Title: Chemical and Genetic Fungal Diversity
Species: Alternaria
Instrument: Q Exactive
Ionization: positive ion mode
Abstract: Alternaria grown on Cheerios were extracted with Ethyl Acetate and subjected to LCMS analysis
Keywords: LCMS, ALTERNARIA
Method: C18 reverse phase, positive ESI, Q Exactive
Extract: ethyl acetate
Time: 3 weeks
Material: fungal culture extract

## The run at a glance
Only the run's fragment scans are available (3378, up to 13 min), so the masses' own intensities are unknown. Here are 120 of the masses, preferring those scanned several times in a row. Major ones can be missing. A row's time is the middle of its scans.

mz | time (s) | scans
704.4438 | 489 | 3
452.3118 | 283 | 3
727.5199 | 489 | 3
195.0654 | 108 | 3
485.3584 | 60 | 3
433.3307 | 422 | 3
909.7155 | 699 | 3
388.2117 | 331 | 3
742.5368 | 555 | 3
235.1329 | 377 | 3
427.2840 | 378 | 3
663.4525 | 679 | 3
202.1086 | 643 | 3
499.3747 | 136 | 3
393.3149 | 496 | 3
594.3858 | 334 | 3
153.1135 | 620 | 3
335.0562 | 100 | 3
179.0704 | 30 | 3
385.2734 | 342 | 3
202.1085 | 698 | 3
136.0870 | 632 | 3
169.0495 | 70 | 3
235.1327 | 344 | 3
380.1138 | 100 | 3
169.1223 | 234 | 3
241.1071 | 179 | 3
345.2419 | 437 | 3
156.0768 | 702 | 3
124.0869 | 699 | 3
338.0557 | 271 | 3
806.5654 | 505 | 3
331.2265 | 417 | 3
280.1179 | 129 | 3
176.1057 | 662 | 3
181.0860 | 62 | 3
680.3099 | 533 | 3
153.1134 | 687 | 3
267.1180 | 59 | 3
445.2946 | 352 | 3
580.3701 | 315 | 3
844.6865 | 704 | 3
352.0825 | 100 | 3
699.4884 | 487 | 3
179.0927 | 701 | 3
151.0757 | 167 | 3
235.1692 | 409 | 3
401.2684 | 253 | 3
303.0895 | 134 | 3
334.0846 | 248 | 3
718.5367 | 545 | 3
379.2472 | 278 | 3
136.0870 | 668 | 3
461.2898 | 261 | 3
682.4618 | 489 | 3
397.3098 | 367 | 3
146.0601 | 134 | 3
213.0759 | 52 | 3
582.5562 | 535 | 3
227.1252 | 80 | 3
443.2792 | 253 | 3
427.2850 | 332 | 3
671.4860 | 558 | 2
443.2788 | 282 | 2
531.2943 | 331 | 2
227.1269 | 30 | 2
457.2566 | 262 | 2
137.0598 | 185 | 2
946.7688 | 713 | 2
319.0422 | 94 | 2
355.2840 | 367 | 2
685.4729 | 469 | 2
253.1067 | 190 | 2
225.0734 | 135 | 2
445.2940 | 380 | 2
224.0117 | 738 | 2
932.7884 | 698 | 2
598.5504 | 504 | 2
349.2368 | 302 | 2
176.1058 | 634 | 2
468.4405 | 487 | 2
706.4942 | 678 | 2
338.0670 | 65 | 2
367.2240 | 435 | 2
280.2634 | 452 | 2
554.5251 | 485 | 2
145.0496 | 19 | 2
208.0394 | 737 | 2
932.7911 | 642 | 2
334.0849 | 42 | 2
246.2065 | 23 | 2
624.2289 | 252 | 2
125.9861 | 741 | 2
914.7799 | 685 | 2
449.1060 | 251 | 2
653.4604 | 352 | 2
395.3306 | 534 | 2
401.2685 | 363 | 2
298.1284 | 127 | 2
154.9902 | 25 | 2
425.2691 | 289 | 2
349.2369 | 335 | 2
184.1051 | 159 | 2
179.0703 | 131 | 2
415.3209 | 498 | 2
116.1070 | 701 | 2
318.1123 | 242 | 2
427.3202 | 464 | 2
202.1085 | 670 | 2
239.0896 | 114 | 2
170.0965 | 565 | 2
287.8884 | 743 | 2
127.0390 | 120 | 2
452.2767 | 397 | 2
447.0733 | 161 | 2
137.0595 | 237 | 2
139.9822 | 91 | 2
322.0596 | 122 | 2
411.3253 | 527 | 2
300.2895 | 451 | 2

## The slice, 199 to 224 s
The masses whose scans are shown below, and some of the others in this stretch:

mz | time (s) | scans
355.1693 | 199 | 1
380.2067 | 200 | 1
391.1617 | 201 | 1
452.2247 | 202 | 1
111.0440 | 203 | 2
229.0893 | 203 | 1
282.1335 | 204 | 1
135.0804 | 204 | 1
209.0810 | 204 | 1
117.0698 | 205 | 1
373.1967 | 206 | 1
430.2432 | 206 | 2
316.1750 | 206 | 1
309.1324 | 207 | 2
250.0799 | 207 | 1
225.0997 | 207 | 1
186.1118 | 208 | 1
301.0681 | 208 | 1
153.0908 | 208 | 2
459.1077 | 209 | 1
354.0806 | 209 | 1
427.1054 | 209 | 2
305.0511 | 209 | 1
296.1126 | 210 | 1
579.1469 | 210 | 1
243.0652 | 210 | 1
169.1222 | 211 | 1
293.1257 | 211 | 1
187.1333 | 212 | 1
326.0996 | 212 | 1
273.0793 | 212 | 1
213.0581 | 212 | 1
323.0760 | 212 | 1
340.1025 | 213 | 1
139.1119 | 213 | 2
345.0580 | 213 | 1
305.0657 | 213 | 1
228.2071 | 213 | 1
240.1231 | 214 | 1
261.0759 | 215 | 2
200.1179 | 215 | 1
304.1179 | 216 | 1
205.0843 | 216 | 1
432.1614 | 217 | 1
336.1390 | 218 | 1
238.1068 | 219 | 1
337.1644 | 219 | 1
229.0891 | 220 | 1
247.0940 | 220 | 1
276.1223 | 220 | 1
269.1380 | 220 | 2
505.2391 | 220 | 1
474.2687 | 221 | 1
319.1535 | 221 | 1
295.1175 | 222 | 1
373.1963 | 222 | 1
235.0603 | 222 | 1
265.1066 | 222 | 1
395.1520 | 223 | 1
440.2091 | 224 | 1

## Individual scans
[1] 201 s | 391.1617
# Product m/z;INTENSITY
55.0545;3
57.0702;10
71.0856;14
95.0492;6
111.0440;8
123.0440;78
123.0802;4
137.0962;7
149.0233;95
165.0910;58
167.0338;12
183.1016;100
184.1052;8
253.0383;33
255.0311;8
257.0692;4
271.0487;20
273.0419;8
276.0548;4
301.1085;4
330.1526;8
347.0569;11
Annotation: Small ions: 165.0910 C10H13O2+, 137.0962 C9H13O+, 123.0440 C7H7O2+, 111.0440 C6H7O2+, 95.0492 C6H7O+, 71.0856 C5H11+, 57.0702 C4H9+. No formula scored well. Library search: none.

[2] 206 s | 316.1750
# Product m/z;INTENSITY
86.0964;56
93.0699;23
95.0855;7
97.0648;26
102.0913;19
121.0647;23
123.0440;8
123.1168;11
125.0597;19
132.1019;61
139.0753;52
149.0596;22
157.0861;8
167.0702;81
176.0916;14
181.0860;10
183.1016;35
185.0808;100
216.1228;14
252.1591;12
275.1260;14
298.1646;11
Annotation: Ion C15H26NO6+, likely [M+H]+ of C15H25NO6; structure open. Confidence 0.96. Class: Carboxylic acids and derivatives.
Annotated peaks: 86.0964 C5H12N+; 93.0699 C7H9+; 95.0855 C7H11+; 97.0648 C6H9O+; 102.0913 C5H12NO+; 121.0647 C8H9O+; 123.0440 C7H7O2+; 123.1168 C9H15+; 125.0597 C7H9O2+; 132.1019 C6H14NO2+; 139.0753 C8H11O2+; 149.0596 C9H9O2+; 157.0861 C8H13O3+; 167.0702 C9H11O3+; 176.0916 C7H14NO4+; 181.0860 C10H13O3+; 183.1016 C10H15O3+; 185.0808 C9H13O4+; 216.1228 C10H18NO4+; 252.1591 C14H22NO3+; 298.1646 C15H24NO5+

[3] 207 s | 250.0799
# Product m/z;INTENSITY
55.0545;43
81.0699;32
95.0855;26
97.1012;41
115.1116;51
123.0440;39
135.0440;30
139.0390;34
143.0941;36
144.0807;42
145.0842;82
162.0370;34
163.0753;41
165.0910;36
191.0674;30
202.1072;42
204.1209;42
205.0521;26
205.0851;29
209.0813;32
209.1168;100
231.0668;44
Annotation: Tentative composition C9H13N3NaO4+. The call may need more than this one scan.

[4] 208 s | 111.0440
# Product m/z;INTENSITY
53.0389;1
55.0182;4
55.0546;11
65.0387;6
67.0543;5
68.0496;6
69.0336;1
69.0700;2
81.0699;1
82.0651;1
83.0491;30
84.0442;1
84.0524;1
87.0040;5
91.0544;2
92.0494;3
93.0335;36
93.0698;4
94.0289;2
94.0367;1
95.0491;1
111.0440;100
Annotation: Ion formula C6H7O2+; adduct and structure open. Confidence 1.00.
Annotated peaks: 55.0182 C3H3O+; 55.0546 C4H7+; 65.0387 C5H5+; 67.0543 C5H7+; 83.0491 C5H7O+; 93.0335 C6H5O+; 111.0440 C6H7O2+ (precursor)

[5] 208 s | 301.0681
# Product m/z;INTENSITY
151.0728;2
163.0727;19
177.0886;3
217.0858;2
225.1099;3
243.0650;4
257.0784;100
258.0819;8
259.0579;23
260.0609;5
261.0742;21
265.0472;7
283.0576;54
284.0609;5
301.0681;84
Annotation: Ion C14H14NaO6+, likely [M+Na]+ of C14H14O6; structure open. Confidence 0.95.
Annotated peaks: 257.0784 C13H14NaO4+; 259.0579 C12H12NaO5+; 283.0576 C14H12NaO5+; 301.0681 C14H14NaO6+ (precursor)
Chance of each structure for C14H14O6 [M+Na]+: Alternarienonic acid, COc1cc(O)c(C(=O)O)c(C2=C(C)CC(O)C2=O)c1 11%; COc1cc(O)c2c(c1)C(C(=O)O)=C(C)CC(O)C2=O 3%; something else 86%

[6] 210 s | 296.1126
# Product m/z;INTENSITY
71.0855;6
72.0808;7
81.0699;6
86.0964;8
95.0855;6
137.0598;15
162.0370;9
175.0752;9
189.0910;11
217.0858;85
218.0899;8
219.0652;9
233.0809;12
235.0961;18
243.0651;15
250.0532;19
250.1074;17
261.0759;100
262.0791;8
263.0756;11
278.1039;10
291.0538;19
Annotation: Comes out with scan 5, and the two masses fit one molecule, C14H14O6, as [M+Na]+ there and [M+NH4]+ here. The ion is then C14H18NO6+.
Annotated peaks: 71.0855 C5H11+; 81.0699 C6H9+; 95.0855 C7H11+; 137.0598 C8H9O2+; 175.0752 C11H11O2+; 189.0910 C12H13O2+; 217.0858 C13H13O3+; 219.0652 C12H11O4+; 233.0809 C13H13O4+; 235.0961 C13H15O4+; 243.0651 C14H11O4+; 250.1074 C13H16NO4+; 261.0759 C14H13O5+

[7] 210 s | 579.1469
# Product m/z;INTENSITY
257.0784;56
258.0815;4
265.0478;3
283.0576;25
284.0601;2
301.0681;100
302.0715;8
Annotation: Elutes with scan 5, and together they fit one molecule, C14H14O6, as [M+Na]+ there and [2M+Na]+ here. That would make the ion C28H28NaO12+.
Annotated peaks: 257.0784 C13H14NaO4+; 283.0576 C14H12NaO5+; 301.0681 C14H14NaO6+

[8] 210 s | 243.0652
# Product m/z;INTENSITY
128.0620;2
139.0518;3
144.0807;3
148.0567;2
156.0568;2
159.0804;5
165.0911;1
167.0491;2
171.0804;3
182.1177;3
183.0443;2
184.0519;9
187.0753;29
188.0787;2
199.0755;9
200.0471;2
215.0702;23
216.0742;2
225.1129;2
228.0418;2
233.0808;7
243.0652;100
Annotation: Ion formula C14H11O4+; adduct and structure open. Confidence 1.00.
Annotated peaks: 159.0804 C11H11O+; 167.0491 C12H7O+; 171.0804 C12H11O+; 183.0443 C12H7O2+; 184.0519 C12H8O2+•; 187.0753 C12H11O2+; 199.0755 C13H11O2+; 215.0702 C13H11O3+; 243.0652 C14H11O4+ (precursor)

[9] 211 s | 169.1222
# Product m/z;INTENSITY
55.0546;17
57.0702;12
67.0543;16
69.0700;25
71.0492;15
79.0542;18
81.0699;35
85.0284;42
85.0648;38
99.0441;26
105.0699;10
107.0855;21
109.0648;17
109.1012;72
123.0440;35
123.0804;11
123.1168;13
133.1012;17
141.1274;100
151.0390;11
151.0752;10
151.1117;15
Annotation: Ion formula C10H17O2+; adduct and structure open. Confidence 1.00.
Annotated peaks: 55.0546 C4H7+; 57.0702 C4H9+; 67.0543 C5H7+; 69.0700 C5H9+; 71.0492 C4H7O+; 79.0542 C6H7+; 81.0699 C6H9+; 85.0284 C4H5O2+; 85.0648 C5H9O+; 99.0441 C5H7O2+; 105.0699 C8H9+; 107.0855 C8H11+; 109.0648 C7H9O+; 109.1012 C8H13+; 123.0804 C8H11O+; 123.1168 C9H15+; 133.1012 C10H13+; 141.1274 C9H17O+; 151.1117 C10H15O+

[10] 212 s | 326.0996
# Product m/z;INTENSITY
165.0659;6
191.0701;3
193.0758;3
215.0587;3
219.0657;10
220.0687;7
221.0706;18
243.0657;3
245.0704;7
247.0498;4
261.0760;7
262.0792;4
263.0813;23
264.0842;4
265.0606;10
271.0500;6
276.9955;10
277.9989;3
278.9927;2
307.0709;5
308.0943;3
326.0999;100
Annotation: Tentative composition C16H17NNaO5+. This ion alone may not settle the call.

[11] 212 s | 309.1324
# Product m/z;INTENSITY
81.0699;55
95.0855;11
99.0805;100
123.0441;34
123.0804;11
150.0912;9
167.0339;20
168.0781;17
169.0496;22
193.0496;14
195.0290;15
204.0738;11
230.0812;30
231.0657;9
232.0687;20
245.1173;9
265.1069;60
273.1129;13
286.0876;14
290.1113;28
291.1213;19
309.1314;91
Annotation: Tentatively 11-Hydroxycurvularin, CC1CCCC(O)CC(=O)c2c(O)cc(O)cc2CC(=O)O1 or a related isomer (C16H20O6, [M+H]+). Confidence 0.50.
Annotated peaks: 81.0699 C6H9+; 95.0855 C7H11+; 99.0805 C6H11O+; 123.0441 C7H7O2+; 123.0804 C8H11O+; 167.0339 C8H7O4+; 168.0781 C9H12O3+•; 169.0496 C8H9O4+; 193.0496 C10H9O4+; 195.0290 C9H7O5+; 231.0657 C13H11O4+; 245.1173 C15H17O3+; 265.1069 C14H17O5+; 273.1129 C16H17O4+; 309.1314 C16H21O6+ (precursor)

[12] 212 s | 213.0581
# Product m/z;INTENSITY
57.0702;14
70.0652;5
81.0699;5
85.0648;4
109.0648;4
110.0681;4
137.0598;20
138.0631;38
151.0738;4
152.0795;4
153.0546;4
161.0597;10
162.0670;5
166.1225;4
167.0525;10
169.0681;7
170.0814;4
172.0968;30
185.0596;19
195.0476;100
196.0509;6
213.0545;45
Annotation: Tentative composition C10H13O3S+. This ion alone may not settle the call. Confidence 0.60.
Annotated peaks: 57.0702 C4H9+; 81.0699 C6H9+; 137.0598 C8H9O2+; 153.0546 C8H9O3+; 161.0597 C10H9O2+; 167.0525 C9H11OS+; 169.0681 C9H13OS+; 195.0476 C10H11O2S+

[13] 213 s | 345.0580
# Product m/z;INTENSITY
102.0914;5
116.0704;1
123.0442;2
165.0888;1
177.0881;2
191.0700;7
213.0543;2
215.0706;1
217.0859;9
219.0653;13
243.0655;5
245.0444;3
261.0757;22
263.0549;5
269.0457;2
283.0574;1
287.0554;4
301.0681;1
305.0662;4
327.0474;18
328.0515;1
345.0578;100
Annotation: Ion C15H14NaO8+, likely [M+Na]+ of C15H14O8; structure open. Confidence 0.73.
Annotated peaks: 123.0442 C7H7O2+; 191.0700 C11H11O3+; 213.0543 C13H9O3+; 215.0706 C13H11O3+; 217.0859 C13H13O3+; 219.0653 C12H11O4+; 243.0655 C14H11O4+; 245.0444 C13H9O5+; 261.0757 C14H13O5+; 263.0549 C13H11O6+; 283.0574 C14H12NaO5+; 287.0554 C15H11O6+; 301.0681 C14H14NaO6+; 305.0662 C15H13O7+; 327.0474 C15H12NaO7+; 345.0578 C15H14NaO8+ (precursor)
Chance of each structure for C15H14O8 [M+Na]+: COc1cc(O)c(C(=O)O)c(C2=CC(=O)OC2(C)CC(=O)O)c1 27%; Altenuic acid IV, COc1cc(O)c(C(=O)O)c(C(=CC(=O)O)C(C)=CC(=O)O)c1 12%; COc1cc(O)c2c(c1)C(=CC(=O)O)C(C)(CC(=O)O)OC2=O 3%; something else 58%

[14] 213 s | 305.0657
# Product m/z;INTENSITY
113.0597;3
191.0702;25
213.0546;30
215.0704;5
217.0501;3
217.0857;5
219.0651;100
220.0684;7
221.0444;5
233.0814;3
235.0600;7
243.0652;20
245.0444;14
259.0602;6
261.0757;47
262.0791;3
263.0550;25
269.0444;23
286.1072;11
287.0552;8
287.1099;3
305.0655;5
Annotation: Elutes with scan 13, and together they fit one molecule, C15H14O8, as [M+Na]+ there and [M+H-H2O]+ here. That would make the ion C15H13O7+.
Annotated peaks: 191.0702 C11H11O3+; 213.0546 C13H9O3+; 215.0704 C13H11O3+; 217.0857 C13H13O3+; 219.0651 C12H11O4+; 221.0444 C11H9O5+; 235.0600 C12H11O5+; 243.0652 C14H11O4+; 245.0444 C13H9O5+; 259.0602 C14H11O5+; 261.0757 C14H13O5+; 263.0550 C13H11O6+; 269.0444 C15H9O5+; 287.0552 C15H11O6+; 305.0655 C15H13O7+ (precursor)

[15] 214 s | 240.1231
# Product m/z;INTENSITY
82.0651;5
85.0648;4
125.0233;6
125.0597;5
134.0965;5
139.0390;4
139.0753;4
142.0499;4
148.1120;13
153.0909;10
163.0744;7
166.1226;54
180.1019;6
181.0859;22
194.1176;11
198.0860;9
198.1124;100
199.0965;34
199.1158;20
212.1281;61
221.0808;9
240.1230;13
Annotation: Ion formula C12H18NO4+; adduct and structure open. Confidence 0.99.
Annotated peaks: 82.0651 C5H8N+; 85.0648 C5H9O+; 125.0233 C6H5O3+; 125.0597 C7H9O2+; 134.0965 C9H12N+; 139.0753 C8H11O2+; 142.0499 C6H8NO3+; 148.1120 C10H14N+; 153.0909 C9H13O2+; 163.0744 C10H11O2+; 166.1226 C10H16NO+; 180.1019 C10H14NO2+; 181.0859 C10H13O3+; 194.1176 C11H16NO2+; 198.1124 C10H16NO3+; 199.0965 C10H15O4+; 212.1281 C11H18NO3+; 240.1230 C12H18NO4+ (precursor)

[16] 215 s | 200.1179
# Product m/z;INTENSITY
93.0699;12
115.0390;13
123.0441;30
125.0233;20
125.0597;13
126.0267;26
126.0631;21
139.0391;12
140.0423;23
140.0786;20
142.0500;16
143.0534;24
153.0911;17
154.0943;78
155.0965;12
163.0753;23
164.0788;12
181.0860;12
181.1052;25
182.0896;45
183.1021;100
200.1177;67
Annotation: Small ions: 93.0699 C7H9+. No formula scored well. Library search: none.

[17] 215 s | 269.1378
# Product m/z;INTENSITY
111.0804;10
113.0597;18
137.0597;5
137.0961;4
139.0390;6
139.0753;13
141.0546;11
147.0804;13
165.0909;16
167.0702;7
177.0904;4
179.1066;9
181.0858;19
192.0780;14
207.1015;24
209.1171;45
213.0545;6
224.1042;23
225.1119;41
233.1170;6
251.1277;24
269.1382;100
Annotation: Ion formula C14H21O5+; adduct and structure open. Confidence 1.00.
Annotated peaks: 111.0804 C7H11O+; 113.0597 C6H9O2+; 137.0597 C8H9O2+; 137.0961 C9H13O+; 139.0390 C7H7O3+; 139.0753 C8H11O2+; 141.0546 C7H9O3+; 147.0804 C10H11O+; 165.0909 C10H13O2+; 167.0702 C9H11O3+; 177.0904 C11H13O2+; 179.1066 C11H15O2+; 181.0858 C10H13O3+; 192.0780 C11H12O3+•; 207.1015 C12H15O3+; 209.1171 C12H17O3+; 224.1042 C12H16O4+•; 225.1119 C12H17O4+; 233.1170 C14H17O3+; 251.1277 C14H19O4+; 269.1382 C14H21O5+ (precursor)

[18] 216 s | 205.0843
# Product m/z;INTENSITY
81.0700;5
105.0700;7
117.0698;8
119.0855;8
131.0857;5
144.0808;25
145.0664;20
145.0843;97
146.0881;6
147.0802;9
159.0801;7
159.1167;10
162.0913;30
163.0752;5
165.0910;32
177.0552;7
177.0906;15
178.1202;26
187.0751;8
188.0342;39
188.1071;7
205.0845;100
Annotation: Neutral losses: CO to 177.0906. Small ions: 165.0910 C10H13O2+, 144.0808 C10H10N+, 131.0857 C10H11+, 119.0855 C9H11+, 117.0698 C9H9+, 105.0700 C8H9+, 81.0700 C6H9+. No formula scored well. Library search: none.

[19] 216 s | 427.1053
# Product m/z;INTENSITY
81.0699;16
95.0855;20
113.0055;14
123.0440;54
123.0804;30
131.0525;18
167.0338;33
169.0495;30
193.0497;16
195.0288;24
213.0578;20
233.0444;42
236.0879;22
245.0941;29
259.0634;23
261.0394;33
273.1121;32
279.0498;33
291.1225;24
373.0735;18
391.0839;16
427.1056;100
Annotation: Ion C19H23O9S+, likely [M+H]+ of C19H22O9S; structure open. Confidence 0.96.
Annotated peaks: 81.0699 C6H9+; 95.0855 C7H11+; 113.0055 C5H5OS+; 123.0440 C7H7O2+; 123.0804 C8H11O+; 131.0525 C6H11OS+; 167.0338 C8H7O4+; 169.0495 C8H9O4+; 193.0497 C10H9O4+; 195.0288 C9H7O5+; 213.0578 C10H13O3S+; 233.0444 C12H9O5+; 259.0634 C11H15O5S+; 261.0394 C13H9O6+; 273.1121 C16H17O4+; 279.0498 C13H11O7+; 291.1225 C16H19O5+; 373.0735 C19H17O6S+; 391.0839 C19H19O7S+; 427.1056 C19H23O9S+ (precursor)
Chance of each structure for C19H22O9S [M+H]+: Cyclosulfoxicurvularin, CC1CCCC2C(C(=O)c3c(O)cc(O)cc3CC(=O)O1)C(O)(C(=O)O)C[S+]2[O-] 20%; something else 80%

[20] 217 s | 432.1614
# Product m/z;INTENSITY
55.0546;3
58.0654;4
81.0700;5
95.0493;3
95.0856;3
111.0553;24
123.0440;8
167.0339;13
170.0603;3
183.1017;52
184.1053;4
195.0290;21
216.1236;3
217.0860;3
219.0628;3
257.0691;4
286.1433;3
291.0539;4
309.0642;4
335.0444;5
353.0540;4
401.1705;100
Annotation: Small ions: 123.0440 C7H7O2+, 111.0553 C5H7N2O+, 81.0700 C6H9+. No formula scored well. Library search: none.

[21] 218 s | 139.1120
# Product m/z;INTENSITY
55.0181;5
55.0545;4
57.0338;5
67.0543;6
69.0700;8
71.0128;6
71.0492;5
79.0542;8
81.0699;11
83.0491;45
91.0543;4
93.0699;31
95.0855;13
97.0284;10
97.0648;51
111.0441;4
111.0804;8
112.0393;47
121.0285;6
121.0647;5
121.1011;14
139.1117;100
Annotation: Ion formula C9H15O+; adduct and structure open. Confidence 1.00.
Annotated peaks: 55.0181 C3H3O+; 55.0545 C4H7+; 57.0338 C3H5O+; 67.0543 C5H7+; 69.0700 C5H9+; 71.0492 C4H7O+; 79.0542 C6H7+; 81.0699 C6H9+; 83.0491 C5H7O+; 91.0543 C7H7+; 93.0699 C7H9+; 95.0855 C7H11+; 97.0648 C6H9O+; 111.0804 C7H11O+; 121.1011 C9H13+; 139.1117 C9H15O+ (precursor)
Chance of each structure for C9H14O [M+H]+: 2,4-Nonadienal, CCCCC=CC=CC=O 25%; something else 75%

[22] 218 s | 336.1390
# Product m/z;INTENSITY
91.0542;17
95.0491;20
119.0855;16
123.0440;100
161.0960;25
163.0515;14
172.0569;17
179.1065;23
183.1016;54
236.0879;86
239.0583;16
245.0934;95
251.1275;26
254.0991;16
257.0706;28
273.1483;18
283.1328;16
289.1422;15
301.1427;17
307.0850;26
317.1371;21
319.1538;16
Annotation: Small ions: 123.0440 C7H7O2+, 119.0855 C9H11+, 95.0491 C6H7O+, 91.0542 C7H7+. Commonly read as 91.0542 (benzyl or tropylium), though other structures fit. No formula scored well. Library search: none.

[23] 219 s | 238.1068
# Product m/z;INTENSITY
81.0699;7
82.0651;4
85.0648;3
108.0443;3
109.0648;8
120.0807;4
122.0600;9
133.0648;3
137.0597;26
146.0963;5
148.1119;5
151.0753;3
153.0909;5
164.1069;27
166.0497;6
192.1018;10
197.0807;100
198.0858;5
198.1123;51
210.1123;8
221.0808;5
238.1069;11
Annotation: Ion formula C12H16NO4+; adduct and structure open. Confidence 0.95.
Annotated peaks: 81.0699 C6H9+; 82.0651 C5H8N+; 109.0648 C7H9O+; 122.0600 C7H8NO+; 137.0597 C8H9O2+; 146.0963 C10H12N+; 148.1119 C10H14N+; 153.0909 C9H13O2+; 164.1069 C10H14NO+; 166.0497 C8H8NO3+; 192.1018 C11H14NO2+; 197.0807 C10H13O4+; 210.1123 C11H16NO3+; 221.0808 C12H13O4+; 238.1069 C12H16NO4+ (precursor)

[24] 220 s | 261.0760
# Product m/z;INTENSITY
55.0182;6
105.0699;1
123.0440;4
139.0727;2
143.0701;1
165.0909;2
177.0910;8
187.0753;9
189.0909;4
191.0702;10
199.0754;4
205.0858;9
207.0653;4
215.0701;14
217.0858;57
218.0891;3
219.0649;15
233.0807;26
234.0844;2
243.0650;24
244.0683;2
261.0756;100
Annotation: Ion C14H13O5+, likely [M+H]+ of C14H12O5; structure open. Confidence 0.88.
Annotated peaks: 55.0182 C3H3O+; 123.0440 C7H7O2+; 177.0910 C11H13O2+; 187.0753 C12H11O2+; 189.0909 C12H13O2+; 191.0702 C11H11O3+; 199.0754 C13H11O2+; 205.0858 C12H13O3+; 207.0653 C11H11O4+; 215.0701 C13H11O3+; 217.0858 C13H13O3+; 219.0649 C12H11O4+; 233.0807 C13H13O4+; 243.0650 C14H11O4+; 261.0756 C14H13O5+ (precursor)
Chance of each structure: 1-deoxyrubralactone, COc1cc(O)c2c(=O)oc3c(c2c1)C(C)CC3=O as [M+H]+ 19%; Alternarienonic acid, COc1cc(O)c(C(=O)O)c(C2=C(C)CC(O)C2=O)c1 as [M+H-H2O]+ 7%; something else 74%

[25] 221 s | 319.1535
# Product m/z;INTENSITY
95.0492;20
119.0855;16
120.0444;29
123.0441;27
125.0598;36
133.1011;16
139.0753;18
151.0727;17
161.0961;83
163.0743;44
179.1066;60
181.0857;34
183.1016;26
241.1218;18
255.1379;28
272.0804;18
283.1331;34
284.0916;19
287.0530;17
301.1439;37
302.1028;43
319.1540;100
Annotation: Ion formula C18H23O5+; adduct and structure open. Confidence 0.94.
Annotated peaks: 95.0492 C6H7O+; 119.0855 C9H11+; 123.0441 C7H7O2+; 125.0598 C7H9O2+; 133.1011 C10H13+; 139.0753 C8H11O2+; 161.0961 C11H13O+; 179.1066 C11H15O2+; 181.0857 C10H13O3+; 183.1016 C10H15O3+; 241.1218 C16H17O2+; 255.1379 C17H19O2+; 283.1331 C18H19O3+; 301.1439 C18H21O4+; 319.1540 C18H23O5+ (precursor)
Chance of each structure for C18H22O5 [M+H]+: Laurycolactone A, CC1=CC(=O)C2(C)C1CC(=O)C1(C)C3C(=O)OC(C3C)C(O)C21 20%; Eurycolactone D, CC1CC(=O)C2(C)C1=CC(=O)C1(C)C3C(=O)OC(C3C)C(O)C21 14%; CC12CC(c3ccoc3)OC(=O)C1CCC1C(=O)CCC(O)C12 3%; something else 63%

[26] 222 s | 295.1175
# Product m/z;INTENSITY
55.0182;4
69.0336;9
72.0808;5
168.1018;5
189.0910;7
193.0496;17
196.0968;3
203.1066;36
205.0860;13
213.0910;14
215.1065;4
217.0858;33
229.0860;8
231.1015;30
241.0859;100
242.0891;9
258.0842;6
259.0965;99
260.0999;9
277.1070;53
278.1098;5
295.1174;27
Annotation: Ion formula C15H19O6+; adduct and structure open. Confidence 1.00.
Annotated peaks: 55.0182 C3H3O+; 69.0336 C4H5O+; 189.0910 C12H13O2+; 193.0496 C10H9O4+; 203.1066 C13H15O2+; 205.0860 C12H13O3+; 213.0910 C14H13O2+; 215.1065 C14H15O2+; 217.0858 C13H13O3+; 229.0860 C14H13O3+; 231.1015 C14H15O3+; 241.0859 C15H13O3+; 259.0965 C15H15O4+; 277.1070 C15H17O5+; 295.1174 C15H19O6+ (precursor)

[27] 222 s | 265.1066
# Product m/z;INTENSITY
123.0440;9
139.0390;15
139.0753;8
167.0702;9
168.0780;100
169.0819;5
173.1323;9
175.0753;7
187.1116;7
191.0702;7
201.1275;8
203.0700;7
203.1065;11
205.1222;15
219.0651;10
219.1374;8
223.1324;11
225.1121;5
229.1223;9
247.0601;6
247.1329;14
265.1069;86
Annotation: Ion formula C14H17O5+; adduct and structure open. Confidence 0.98.
Annotated peaks: 123.0440 C7H7O2+; 139.0390 C7H7O3+; 139.0753 C8H11O2+; 167.0702 C9H11O3+; 168.0780 C9H12O3+•; 175.0753 C11H11O2+; 187.1116 C13H15O+; 191.0702 C11H11O3+; 203.0700 C12H11O3+; 203.1065 C13H15O2+; 219.0651 C12H11O4+; 265.1069 C14H17O5+ (precursor)

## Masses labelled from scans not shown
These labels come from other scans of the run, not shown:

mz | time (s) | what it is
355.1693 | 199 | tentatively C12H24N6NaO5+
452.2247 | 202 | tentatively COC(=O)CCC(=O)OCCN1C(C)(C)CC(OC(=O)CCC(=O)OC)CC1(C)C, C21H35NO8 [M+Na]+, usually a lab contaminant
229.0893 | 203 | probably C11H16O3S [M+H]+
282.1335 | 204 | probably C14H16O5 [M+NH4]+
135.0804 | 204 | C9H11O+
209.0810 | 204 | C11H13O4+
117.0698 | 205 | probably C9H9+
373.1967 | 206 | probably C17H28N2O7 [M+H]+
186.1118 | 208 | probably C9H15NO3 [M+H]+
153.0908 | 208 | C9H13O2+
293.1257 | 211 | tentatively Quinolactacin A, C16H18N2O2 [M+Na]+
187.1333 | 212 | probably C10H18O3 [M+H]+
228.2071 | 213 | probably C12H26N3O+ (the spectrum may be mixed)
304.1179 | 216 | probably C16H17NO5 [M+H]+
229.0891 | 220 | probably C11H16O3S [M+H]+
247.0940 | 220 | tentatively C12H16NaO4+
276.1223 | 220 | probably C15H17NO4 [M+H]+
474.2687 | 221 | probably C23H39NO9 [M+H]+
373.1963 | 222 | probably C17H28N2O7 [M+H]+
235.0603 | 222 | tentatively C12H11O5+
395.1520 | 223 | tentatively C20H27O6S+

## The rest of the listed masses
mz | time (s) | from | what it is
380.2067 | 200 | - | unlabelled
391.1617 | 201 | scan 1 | unlabelled
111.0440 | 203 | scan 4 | C6H7O2+
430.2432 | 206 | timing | probably [M+H]+ of the molecule that gives 452.2247 (C21H35NO8), usually a lab contaminant
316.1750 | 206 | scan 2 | probably C15H25NO6 [M+H]+
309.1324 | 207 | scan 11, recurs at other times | tentatively 11-Hydroxycurvularin or an isomer, C16H20O6 [M+H]+ (perhaps background, or a peak's tail)
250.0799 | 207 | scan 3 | tentatively C9H13N3NaO4+
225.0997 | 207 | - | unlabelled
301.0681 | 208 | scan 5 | probably C14H14O6 [M+Na]+
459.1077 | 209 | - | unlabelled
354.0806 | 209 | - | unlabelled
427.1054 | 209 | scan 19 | probably C19H22O9S [M+H]+
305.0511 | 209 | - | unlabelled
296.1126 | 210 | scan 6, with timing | probably [M+NH4]+ of the molecule that gives 301.0681 (C14H14O6)
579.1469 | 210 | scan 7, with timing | probably [2M+Na]+ of the molecule that gives 301.0681 (C14H14O6)
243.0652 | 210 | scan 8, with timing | probably [M+H-H2O]+ of the molecule that gives 261.0759 (C14H12O5)
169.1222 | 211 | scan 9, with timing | probably [M+H-H2O]+ of the molecule that gives 187.1333 (C10H18O3)
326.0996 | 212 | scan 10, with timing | probably [M+Na]+ of the molecule that gives 304.1179 (C16H17NO5)
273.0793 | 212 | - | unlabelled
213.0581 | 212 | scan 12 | tentatively C10H13O3S+
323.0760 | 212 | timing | probably [M+H]+ of the molecule that gives 345.0580 (C15H14O8)
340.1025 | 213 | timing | probably [M+NH4]+ of the molecule that gives 345.0580 (C15H14O8)
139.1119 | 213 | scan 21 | C9H15O+
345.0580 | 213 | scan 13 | probably C15H14O8 [M+Na]+
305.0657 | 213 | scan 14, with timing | probably [M+H-H2O]+ of the molecule that gives 345.0580 (C15H14O8)
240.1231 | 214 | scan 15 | C12H18NO4+
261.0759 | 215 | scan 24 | probably C14H12O5 [M+H]+
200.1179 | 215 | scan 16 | unlabelled
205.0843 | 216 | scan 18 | unlabelled
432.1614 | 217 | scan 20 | unlabelled
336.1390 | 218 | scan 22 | unlabelled
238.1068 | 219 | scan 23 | C12H16NO4+
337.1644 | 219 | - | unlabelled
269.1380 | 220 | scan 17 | C14H21O5+
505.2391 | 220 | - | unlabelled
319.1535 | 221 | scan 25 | C18H23O5+
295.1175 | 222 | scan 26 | C15H19O6+
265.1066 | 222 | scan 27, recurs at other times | C14H17O5+ (perhaps background, or a peak's tail)
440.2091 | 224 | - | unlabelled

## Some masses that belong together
- At 202 s, 2 masses probably come from one molecule, tentatively COC(=O)CCC(=O)OCCN1C(C)(C)CC(OC(=O)CCC(=O)OC)CC1(C)C (C21H35NO8), usually a lab contaminant: 452.2247 [M+Na]+ and 430.2432 [M+H]+.
- At 208 s, 3 masses probably come from one molecule, C14H14O6: 301.0681 [M+Na]+, 296.1126 [M+NH4]+ and 579.1469 [2M+Na]+.
- At 212 s, 2 masses probably come from one molecule, C10H18O3: 187.1333 [M+H]+ and 169.1222 [M+H-H2O]+.
- At 213 s, 4 masses probably come from one molecule, C15H14O8: 345.0580 [M+Na]+, 323.0760 [M+H]+, 340.1025 [M+NH4]+ and 305.0657 [M+H-H2O]+.
- At 215 s, 2 masses probably come from one molecule, C14H12O5: 261.0759 [M+H]+ and 243.0652 [M+H-H2O]+.
- At 216 s, 2 masses probably come from one molecule, C16H17NO5: 304.1179 [M+H]+ and 326.0996 [M+Na]+.